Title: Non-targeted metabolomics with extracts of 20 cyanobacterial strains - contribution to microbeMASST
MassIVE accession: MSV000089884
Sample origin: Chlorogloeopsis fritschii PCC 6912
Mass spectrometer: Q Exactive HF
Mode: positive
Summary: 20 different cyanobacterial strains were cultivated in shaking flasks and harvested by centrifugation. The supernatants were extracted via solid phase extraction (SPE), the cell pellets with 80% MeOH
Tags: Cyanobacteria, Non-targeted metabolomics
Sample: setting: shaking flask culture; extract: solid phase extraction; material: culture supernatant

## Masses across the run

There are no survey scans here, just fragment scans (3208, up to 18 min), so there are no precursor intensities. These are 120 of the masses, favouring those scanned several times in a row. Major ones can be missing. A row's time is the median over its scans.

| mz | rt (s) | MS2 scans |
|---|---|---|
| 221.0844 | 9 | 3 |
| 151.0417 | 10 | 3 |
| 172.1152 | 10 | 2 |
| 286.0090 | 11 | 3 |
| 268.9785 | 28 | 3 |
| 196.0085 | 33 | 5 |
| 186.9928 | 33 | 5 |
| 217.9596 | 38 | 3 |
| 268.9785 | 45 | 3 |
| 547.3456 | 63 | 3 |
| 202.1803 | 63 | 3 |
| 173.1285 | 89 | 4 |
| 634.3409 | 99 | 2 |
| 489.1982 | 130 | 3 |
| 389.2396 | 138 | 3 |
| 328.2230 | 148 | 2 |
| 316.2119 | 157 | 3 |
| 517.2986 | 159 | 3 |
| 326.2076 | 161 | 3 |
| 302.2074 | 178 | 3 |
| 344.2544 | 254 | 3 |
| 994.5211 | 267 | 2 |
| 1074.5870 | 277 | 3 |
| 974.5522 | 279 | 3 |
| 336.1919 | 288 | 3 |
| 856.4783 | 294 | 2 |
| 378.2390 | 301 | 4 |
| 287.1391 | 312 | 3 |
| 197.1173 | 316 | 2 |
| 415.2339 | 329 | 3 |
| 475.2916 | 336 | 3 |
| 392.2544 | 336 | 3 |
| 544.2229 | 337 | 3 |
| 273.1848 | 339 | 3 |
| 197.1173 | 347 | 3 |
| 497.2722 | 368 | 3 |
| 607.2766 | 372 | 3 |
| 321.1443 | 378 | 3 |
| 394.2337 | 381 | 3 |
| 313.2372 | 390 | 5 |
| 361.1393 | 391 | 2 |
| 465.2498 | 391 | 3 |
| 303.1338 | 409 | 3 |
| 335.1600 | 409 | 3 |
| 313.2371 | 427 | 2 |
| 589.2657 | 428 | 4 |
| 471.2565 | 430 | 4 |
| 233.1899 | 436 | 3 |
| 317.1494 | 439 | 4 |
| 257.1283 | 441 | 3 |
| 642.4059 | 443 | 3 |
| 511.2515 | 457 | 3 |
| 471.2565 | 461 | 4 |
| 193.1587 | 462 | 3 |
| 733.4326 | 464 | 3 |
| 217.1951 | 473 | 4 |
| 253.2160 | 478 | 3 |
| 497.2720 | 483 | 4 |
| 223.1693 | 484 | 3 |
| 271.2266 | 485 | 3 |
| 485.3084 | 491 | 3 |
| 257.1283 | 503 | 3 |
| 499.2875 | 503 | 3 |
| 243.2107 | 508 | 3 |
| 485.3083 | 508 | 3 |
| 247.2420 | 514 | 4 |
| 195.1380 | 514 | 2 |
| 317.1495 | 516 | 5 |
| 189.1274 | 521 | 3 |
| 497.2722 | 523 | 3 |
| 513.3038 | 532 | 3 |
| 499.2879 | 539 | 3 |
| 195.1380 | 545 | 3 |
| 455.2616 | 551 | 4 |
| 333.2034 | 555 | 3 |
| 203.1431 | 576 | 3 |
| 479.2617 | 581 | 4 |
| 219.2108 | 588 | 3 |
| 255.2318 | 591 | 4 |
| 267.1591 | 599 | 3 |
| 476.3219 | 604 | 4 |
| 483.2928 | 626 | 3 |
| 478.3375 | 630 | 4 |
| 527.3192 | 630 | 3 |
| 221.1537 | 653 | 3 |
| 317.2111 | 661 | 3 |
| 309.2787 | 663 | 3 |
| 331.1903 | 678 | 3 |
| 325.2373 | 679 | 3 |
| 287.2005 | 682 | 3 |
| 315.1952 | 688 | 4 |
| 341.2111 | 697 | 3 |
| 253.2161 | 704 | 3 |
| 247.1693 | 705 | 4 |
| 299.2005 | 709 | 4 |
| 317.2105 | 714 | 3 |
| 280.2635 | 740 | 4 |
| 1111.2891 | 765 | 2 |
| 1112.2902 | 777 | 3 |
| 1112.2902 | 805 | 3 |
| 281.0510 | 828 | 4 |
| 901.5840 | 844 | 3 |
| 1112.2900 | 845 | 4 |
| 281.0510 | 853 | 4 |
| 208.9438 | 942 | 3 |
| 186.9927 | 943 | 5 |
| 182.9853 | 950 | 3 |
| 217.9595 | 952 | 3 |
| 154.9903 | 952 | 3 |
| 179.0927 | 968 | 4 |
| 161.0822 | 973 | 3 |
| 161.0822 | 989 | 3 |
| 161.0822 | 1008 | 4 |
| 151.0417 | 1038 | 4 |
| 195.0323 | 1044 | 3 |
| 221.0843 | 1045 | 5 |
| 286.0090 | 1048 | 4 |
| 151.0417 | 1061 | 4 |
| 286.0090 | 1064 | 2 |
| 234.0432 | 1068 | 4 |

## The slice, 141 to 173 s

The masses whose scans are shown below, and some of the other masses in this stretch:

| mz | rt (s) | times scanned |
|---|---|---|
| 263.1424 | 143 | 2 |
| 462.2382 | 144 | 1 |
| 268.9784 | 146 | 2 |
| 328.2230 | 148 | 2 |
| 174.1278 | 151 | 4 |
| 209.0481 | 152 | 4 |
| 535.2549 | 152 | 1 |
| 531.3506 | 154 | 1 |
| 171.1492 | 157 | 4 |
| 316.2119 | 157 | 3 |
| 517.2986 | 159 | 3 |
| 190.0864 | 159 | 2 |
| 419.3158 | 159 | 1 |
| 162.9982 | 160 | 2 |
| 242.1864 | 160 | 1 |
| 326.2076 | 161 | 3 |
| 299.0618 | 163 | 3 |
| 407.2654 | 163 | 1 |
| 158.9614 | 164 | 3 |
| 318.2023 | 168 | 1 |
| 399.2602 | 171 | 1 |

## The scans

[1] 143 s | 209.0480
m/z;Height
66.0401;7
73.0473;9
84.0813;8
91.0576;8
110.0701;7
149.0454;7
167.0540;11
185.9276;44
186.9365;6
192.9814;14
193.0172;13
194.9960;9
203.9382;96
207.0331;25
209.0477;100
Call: Reads as inorganic or metal-containing ion. A better scan would help confirm this. Confidence 0.78.

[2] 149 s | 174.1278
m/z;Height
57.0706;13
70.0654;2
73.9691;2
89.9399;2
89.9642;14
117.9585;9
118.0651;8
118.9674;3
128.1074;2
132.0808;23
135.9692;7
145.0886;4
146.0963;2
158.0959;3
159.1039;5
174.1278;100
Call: [M+H]+ of C12H15N; best candidate, uncertain: 2,2,4-Trimethyl-1,2-dihydroquinoline, CC1=CC(C)(C)Nc2ccccc21. Confidence 0.60.
Ranked candidates for C12H15N [M+H]+: 2,2,4-Trimethyl-1,2-dihydroquinoline, CC1=CC(C)(C)Nc2ccccc21 (0.60) | 3-tert-butyl-1H-indole, CC(C)(C)c1c[nH]c2ccccc12 (0.06) | 2-tert-butyl-3H-indole, CC(C)(C)C1=Nc2ccccc2C1 (0.04) | something else (0.30)
Fragment ions: 57.0706 C4H9+ (loss of C8H7N) | 70.0654 C4H8N+ (loss of C8H8) | 118.0651 C8H8N+ (loss of C4H8) | 132.0808 C9H10N+ (loss of C3H6) | 145.0886 C10H11N+• | 146.0963 C10H12N+ (loss of C2H4) | 158.0959 C11H12N+ (loss of CH4) | 159.1039 C11H13N+• | 174.1278 precursor

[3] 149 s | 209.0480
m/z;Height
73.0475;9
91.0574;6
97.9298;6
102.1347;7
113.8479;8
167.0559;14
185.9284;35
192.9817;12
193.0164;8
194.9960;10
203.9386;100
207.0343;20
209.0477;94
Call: Reads as inorganic or metal-containing ion. A better scan would help confirm this. Confidence 0.78.

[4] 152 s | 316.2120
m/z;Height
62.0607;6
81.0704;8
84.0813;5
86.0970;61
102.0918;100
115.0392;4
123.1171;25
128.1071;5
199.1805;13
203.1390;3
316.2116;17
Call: Ion C16H30NO5+, likely [M+H]+ of C16H29NO5; structure open. Confidence 0.95.
Ranked candidates for C16H29NO5 [M+H]+: COC(=O)CCC(=O)OCCN1C(C)(C)CC(O)CC1(C)C (0.10) | CC1(C)CC(OC(=O)CCCC(=O)O)CC(C)(C)N1CCO (in silico) (0.04) | COC(=O)CCC(=O)OC1CC(C)(C)N(CCO)C(C)(C)C1 (in silico) (0.04) | something else (0.82)
Fragment ions: 62.0607 C2H8NO+ | 81.0704 C6H9+ | 84.0813 C5H10N+ | 86.0970 C5H12N+ | 102.0918 C5H12NO+ | 115.0392 C5H7O3+ | 123.1171 C9H15+ (loss of C7H15NO5) | 128.1071 C7H14NO+ (loss of C9H16O4) | 316.2116 precursor

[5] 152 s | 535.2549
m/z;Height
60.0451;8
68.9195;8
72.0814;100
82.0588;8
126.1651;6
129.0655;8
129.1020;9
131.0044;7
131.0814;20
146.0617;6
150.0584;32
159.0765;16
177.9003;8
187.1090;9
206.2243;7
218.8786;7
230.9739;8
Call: Low-mass fragments fit 159.0765 C6H11N2O3+, 72.0814 C4H10N+. Formula: undetermined. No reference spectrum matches.

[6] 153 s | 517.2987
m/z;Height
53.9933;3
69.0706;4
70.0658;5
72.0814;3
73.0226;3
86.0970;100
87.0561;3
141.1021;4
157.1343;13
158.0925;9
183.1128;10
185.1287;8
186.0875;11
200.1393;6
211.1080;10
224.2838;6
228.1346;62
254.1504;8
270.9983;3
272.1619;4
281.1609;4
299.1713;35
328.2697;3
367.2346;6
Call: Tentatively CCC(C)C(NC(=O)C(N)CC(C)C)C(=O)NC(CC(N)=O)C(=O)NC(C)C(=O)NC(CO)C(=O)O or a related isomer (C22H40N6O8, [M+H]+). Confidence 0.51.
Fragment ions: 70.0658 C4H8N+ | 86.0970 C5H12N+ | 141.1021 C7H13N2O+ | 157.1343 C8H17N2O+ | 158.0925 C6H12N3O2+ | 183.1128 C9H15N2O2+ | 185.1287 C9H17N2O2+ | 186.0875 C7H12N3O3+ | 200.1393 C9H18N3O2+ | 211.1080 C10H15N2O3+ | 228.1346 C10H18N3O3+ | 254.1504 C12H20N3O3+

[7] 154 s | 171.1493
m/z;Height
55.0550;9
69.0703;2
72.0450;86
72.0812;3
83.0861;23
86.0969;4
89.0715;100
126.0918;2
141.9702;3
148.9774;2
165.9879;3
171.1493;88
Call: Ion C9H19N2O+, likely [M+H]+ of C9H18N2O; structure open. Confidence 0.90.
Ranked candidates for C9H18N2O [M+H]+: 3-Cyclohexyl-1,1-dimethylurea, CN(C)C(=O)NC1CCCCC1 (0.28) | something else (0.72)
Fragment ions: 55.0550 C4H7+ (loss of C5H12N2O) | 72.0450 C3H6NO+ (loss of C6H13N) | 83.0861 C6H11+ (loss of C3H8N2O) | 86.0969 C5H12N+ (loss of C4H7NO) | 89.0715 C3H9N2O+ (loss of C6H10) | 171.1493 precursor

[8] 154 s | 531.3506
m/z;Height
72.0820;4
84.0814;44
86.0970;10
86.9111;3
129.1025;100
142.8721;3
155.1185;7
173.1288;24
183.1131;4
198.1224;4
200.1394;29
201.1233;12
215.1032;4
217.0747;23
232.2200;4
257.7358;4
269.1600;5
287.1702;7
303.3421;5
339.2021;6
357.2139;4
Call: Low-mass fragments fit 173.1288 C8H17N2O2+, 155.1185 C8H15N2O+, 129.1025 C6H13N2O+, 86.0970 C5H12N+, 84.0814 C5H10N+. Commonly read as 84.0814 (lysine or pipecolate immonium), though other structures fit. Formula: undetermined. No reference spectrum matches.

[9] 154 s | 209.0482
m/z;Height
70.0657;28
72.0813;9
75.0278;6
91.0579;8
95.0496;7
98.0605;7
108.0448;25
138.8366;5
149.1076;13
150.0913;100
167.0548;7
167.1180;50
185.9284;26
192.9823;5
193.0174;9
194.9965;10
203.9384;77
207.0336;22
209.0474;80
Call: Reads as inorganic or metal-containing ion. A better scan would help confirm this. Confidence 0.78.

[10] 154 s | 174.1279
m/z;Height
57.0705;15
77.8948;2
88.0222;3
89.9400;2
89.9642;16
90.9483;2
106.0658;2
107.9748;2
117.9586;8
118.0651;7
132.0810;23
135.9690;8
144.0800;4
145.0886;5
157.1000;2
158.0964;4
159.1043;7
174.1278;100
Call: [M+H]+ of C12H15N; best candidate, uncertain: 2,2,4-Trimethyl-1,2-dihydroquinoline, CC1=CC(C)(C)Nc2ccccc21. Confidence 0.60.
Ranked candidates for C12H15N [M+H]+: 2,2,4-Trimethyl-1,2-dihydroquinoline, CC1=CC(C)(C)Nc2ccccc21 (0.60) | 3-tert-butyl-1H-indole, CC(C)(C)c1c[nH]c2ccccc12 (0.06) | 2-tert-butyl-3H-indole, CC(C)(C)C1=Nc2ccccc2C1 (0.04) | something else (0.30)
Fragment ions: 57.0705 C4H9+ (loss of C8H7N) | 106.0658 C7H8N+ (loss of C5H8) | 118.0651 C8H8N+ (loss of C4H8) | 132.0810 C9H10N+ (loss of C3H6) | 145.0886 C10H11N+• | 158.0964 C11H12N+ (loss of CH4) | 159.1043 C11H13N+• | 174.1278 precursor

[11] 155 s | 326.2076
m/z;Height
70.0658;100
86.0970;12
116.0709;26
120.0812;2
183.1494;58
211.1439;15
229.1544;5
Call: Ion C16H28N3O4+, likely [M+H]+ of C16H27N3O4; structure open. Confidence 0.97.
Ranked candidates for C16H27N3O4 [M+H]+: Pro-Ile-Pro, CCC(C)C(NC(=O)C1CCCN1)C(=O)N1CCCC1C(=O)O (0.15) | Ile-Pro-Pro, CCC(C)C(N)C(=O)N1CCCC1C(=O)N1CCCC1C(=O)O (0.08) | Pro-Leu-Pro, CC(C)CC(NC(=O)C1CCCN1)C(=O)N1CCCC1C(=O)O (0.07) | something else (0.70)
Fragment ions: 70.0658 C4H8N+ | 86.0970 C5H12N+ | 116.0709 C5H10NO2+ | 183.1494 C10H19N2O+ (loss of C6H9NO3) | 211.1439 C11H19N2O2+ (loss of C5H9NO2) | 229.1544 C11H21N2O3+ (loss of C5H7NO)

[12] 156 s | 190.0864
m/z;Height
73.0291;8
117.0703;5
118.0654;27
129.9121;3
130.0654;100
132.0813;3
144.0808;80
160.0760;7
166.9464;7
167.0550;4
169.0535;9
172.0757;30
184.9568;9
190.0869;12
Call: Ion C11H12NO2+, likely [M+H]+ of C11H11NO2; structure open. Confidence 0.90. Likely class: Indoles and derivatives.
Ranked candidates for C11H11NO2 [M+H]+: 2-hydroxy-3-(1H-indol-3-yl)propanal, O=CC(O)Cc1c[nH]c2ccccc12 (0.25) | 2-hydroxy-3-(1H-indol-2-yl)propanal, O=CC(O)Cc1cc2ccccc2[nH]1 (0.05) | something else (0.70)
Fragment ions: 73.0291 C3H5O2+ (loss of C8H7N) | 117.0703 C9H9+ (loss of C2H3NO2) | 118.0654 C8H8N+ (loss of C3H4O2) | 130.0654 C9H8N+ (loss of C2H4O2) | 144.0808 C10H10N+ (loss of CH2O2) | 160.0760 C10H10NO+ (loss of CH2O) | 172.0757 C11H10NO+ (loss of H2O) | 190.0869 precursor

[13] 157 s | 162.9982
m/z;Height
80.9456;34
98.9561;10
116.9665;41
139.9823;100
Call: Reads as inorganic or metal-containing ion. Confidence 0.80.

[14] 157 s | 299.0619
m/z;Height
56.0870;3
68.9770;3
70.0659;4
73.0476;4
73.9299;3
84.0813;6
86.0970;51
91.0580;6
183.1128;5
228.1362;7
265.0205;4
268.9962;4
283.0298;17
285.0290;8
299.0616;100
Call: Low-mass fragments fit 86.0970 C5H12N+, 84.0813 C5H10N+. Commonly read as 86.0970 (leucine or isoleucine immonium), though other structures fit. Formula: undetermined. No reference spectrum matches.

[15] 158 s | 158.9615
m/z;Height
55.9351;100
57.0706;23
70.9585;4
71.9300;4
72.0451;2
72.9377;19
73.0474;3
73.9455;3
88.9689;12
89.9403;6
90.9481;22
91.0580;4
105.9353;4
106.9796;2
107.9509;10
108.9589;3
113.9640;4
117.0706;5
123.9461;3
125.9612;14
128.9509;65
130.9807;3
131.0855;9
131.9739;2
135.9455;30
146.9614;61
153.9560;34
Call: Reads as salt cluster ion. Confidence 0.80.

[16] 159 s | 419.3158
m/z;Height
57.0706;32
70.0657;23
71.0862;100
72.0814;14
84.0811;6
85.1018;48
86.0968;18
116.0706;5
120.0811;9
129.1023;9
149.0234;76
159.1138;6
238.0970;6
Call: Low-mass fragments fit 149.0234 C8H5O3+, 129.1023 C6H13N2O+, 120.0811 C8H10N+, 116.0706 C5H10NO2+, 86.0968 C5H12N+, 85.1018 C6H13+, 84.0811 C5H10N+, 72.0814 C4H10N+, 71.0862 C5H11+, 70.0657 C4H8N+. Commonly read as 149.0234 (phthalate), 86.0968 (leucine or isoleucine immonium), 70.0657 (proline immonium), though other structures fit. Formula: undetermined. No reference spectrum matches.

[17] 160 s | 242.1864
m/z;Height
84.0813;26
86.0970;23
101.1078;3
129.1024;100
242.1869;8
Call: The ion is C12H24N3O2+. Confidence 0.98.
Fragment ions: 84.0813 C5H10N+ (loss of C7H14N2O2) | 86.0970 C5H12N+ (loss of C7H12N2O2) | 129.1024 C6H13N2O+ (loss of C6H11NO) | 242.1869 precursor

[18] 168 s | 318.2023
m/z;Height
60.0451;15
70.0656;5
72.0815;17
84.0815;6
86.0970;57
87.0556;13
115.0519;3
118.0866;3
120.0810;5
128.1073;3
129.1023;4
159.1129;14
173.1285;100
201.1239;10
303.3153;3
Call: Ion C14H28N3O5+, likely [M+H]+ of C14H27N3O5; structure open. Confidence 0.98.
Ranked candidates for C14H27N3O5 [M+H]+: Ser-Ile-Val, CCC(C)C(NC(=O)C(N)CO)C(=O)NC(C(=O)O)C(C)C (0.35) | Ser-Leu-Val, CC(C)CC(NC(=O)C(N)CO)C(=O)NC(C(=O)O)C(C)C (0.11) | something else (0.54)
Fragment ions: 60.0451 C2H6NO+ | 70.0656 C4H8N+ | 72.0815 C4H10N+ | 84.0815 C5H10N+ | 86.0970 C5H12N+ | 87.0556 C3H7N2O+ | 120.0810 C8H10N+ | 129.1023 C6H13N2O+ (loss of C8H15NO4) | 159.1129 C7H15N2O2+ (loss of C7H13NO3) | 173.1285 C8H17N2O2+ (loss of C6H11NO3) | 201.1239 C9H17N2O3+ (loss of C5H11NO2)

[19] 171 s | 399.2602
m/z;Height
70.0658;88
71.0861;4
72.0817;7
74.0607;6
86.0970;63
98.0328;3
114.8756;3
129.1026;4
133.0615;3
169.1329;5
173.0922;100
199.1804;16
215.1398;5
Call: Ion C19H35N4O5+, likely [M+H]+ of C19H34N4O5; structure open. Confidence 0.99.
Fragment ions: 70.0658 C4H8N+ | 71.0861 C5H11+ | 72.0817 C4H10N+ | 74.0607 C3H8NO+ | 86.0970 C5H12N+ | 173.0922 C7H13N2O3+ | 199.1804 C11H23N2O+ | 215.1398 C10H19N2O3+ (loss of C9H16N2O2)

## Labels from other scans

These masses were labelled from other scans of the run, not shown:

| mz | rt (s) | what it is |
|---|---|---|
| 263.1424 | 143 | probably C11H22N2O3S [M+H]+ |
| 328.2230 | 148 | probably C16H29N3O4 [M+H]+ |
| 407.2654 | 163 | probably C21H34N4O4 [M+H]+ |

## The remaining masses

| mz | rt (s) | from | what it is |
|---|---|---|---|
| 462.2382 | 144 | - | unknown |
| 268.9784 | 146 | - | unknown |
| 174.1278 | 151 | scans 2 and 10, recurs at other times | tentatively 2,2,4-Trimethyl-1,2-dihydroquinoline, C12H15N [M+H]+, usually a lab contaminant (perhaps background, or a peak's tail) |
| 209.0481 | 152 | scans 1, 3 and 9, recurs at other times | probably an inorganic or metal-containing ion (perhaps background, or a peak's tail) |
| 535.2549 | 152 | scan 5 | unknown |
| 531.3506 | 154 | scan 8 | unknown |
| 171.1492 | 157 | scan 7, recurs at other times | probably C9H18N2O [M+H]+ (perhaps background, or a peak's tail) |
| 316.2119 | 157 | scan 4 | probably C16H29NO5 [M+H]+ |
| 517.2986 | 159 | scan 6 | tentatively CCC(C)C(NC(=O)C(N)CC(C)C)C(=O)NC(CC(N)=O)C(=O)NC(C)C(=O)NC(CO)C(=O)O or an isomer, C22H40N6O8 [M+H]+ |
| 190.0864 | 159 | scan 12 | probably C11H11NO2 [M+H]+ |
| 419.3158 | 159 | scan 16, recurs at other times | unknown (perhaps background, or a peak's tail) |
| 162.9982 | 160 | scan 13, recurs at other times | probably an inorganic or metal-containing ion (perhaps background, or a peak's tail) |
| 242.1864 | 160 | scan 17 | C12H24N3O2+ |
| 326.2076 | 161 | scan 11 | probably C16H27N3O4 [M+H]+ |
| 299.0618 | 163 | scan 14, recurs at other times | unknown (perhaps background, or a peak's tail) |
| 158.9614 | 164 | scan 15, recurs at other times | probably a salt cluster ion (perhaps background, or a peak's tail) |
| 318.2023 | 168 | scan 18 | probably C14H27N3O5 [M+H]+ |
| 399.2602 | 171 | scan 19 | probably C19H34N4O5 [M+H]+ |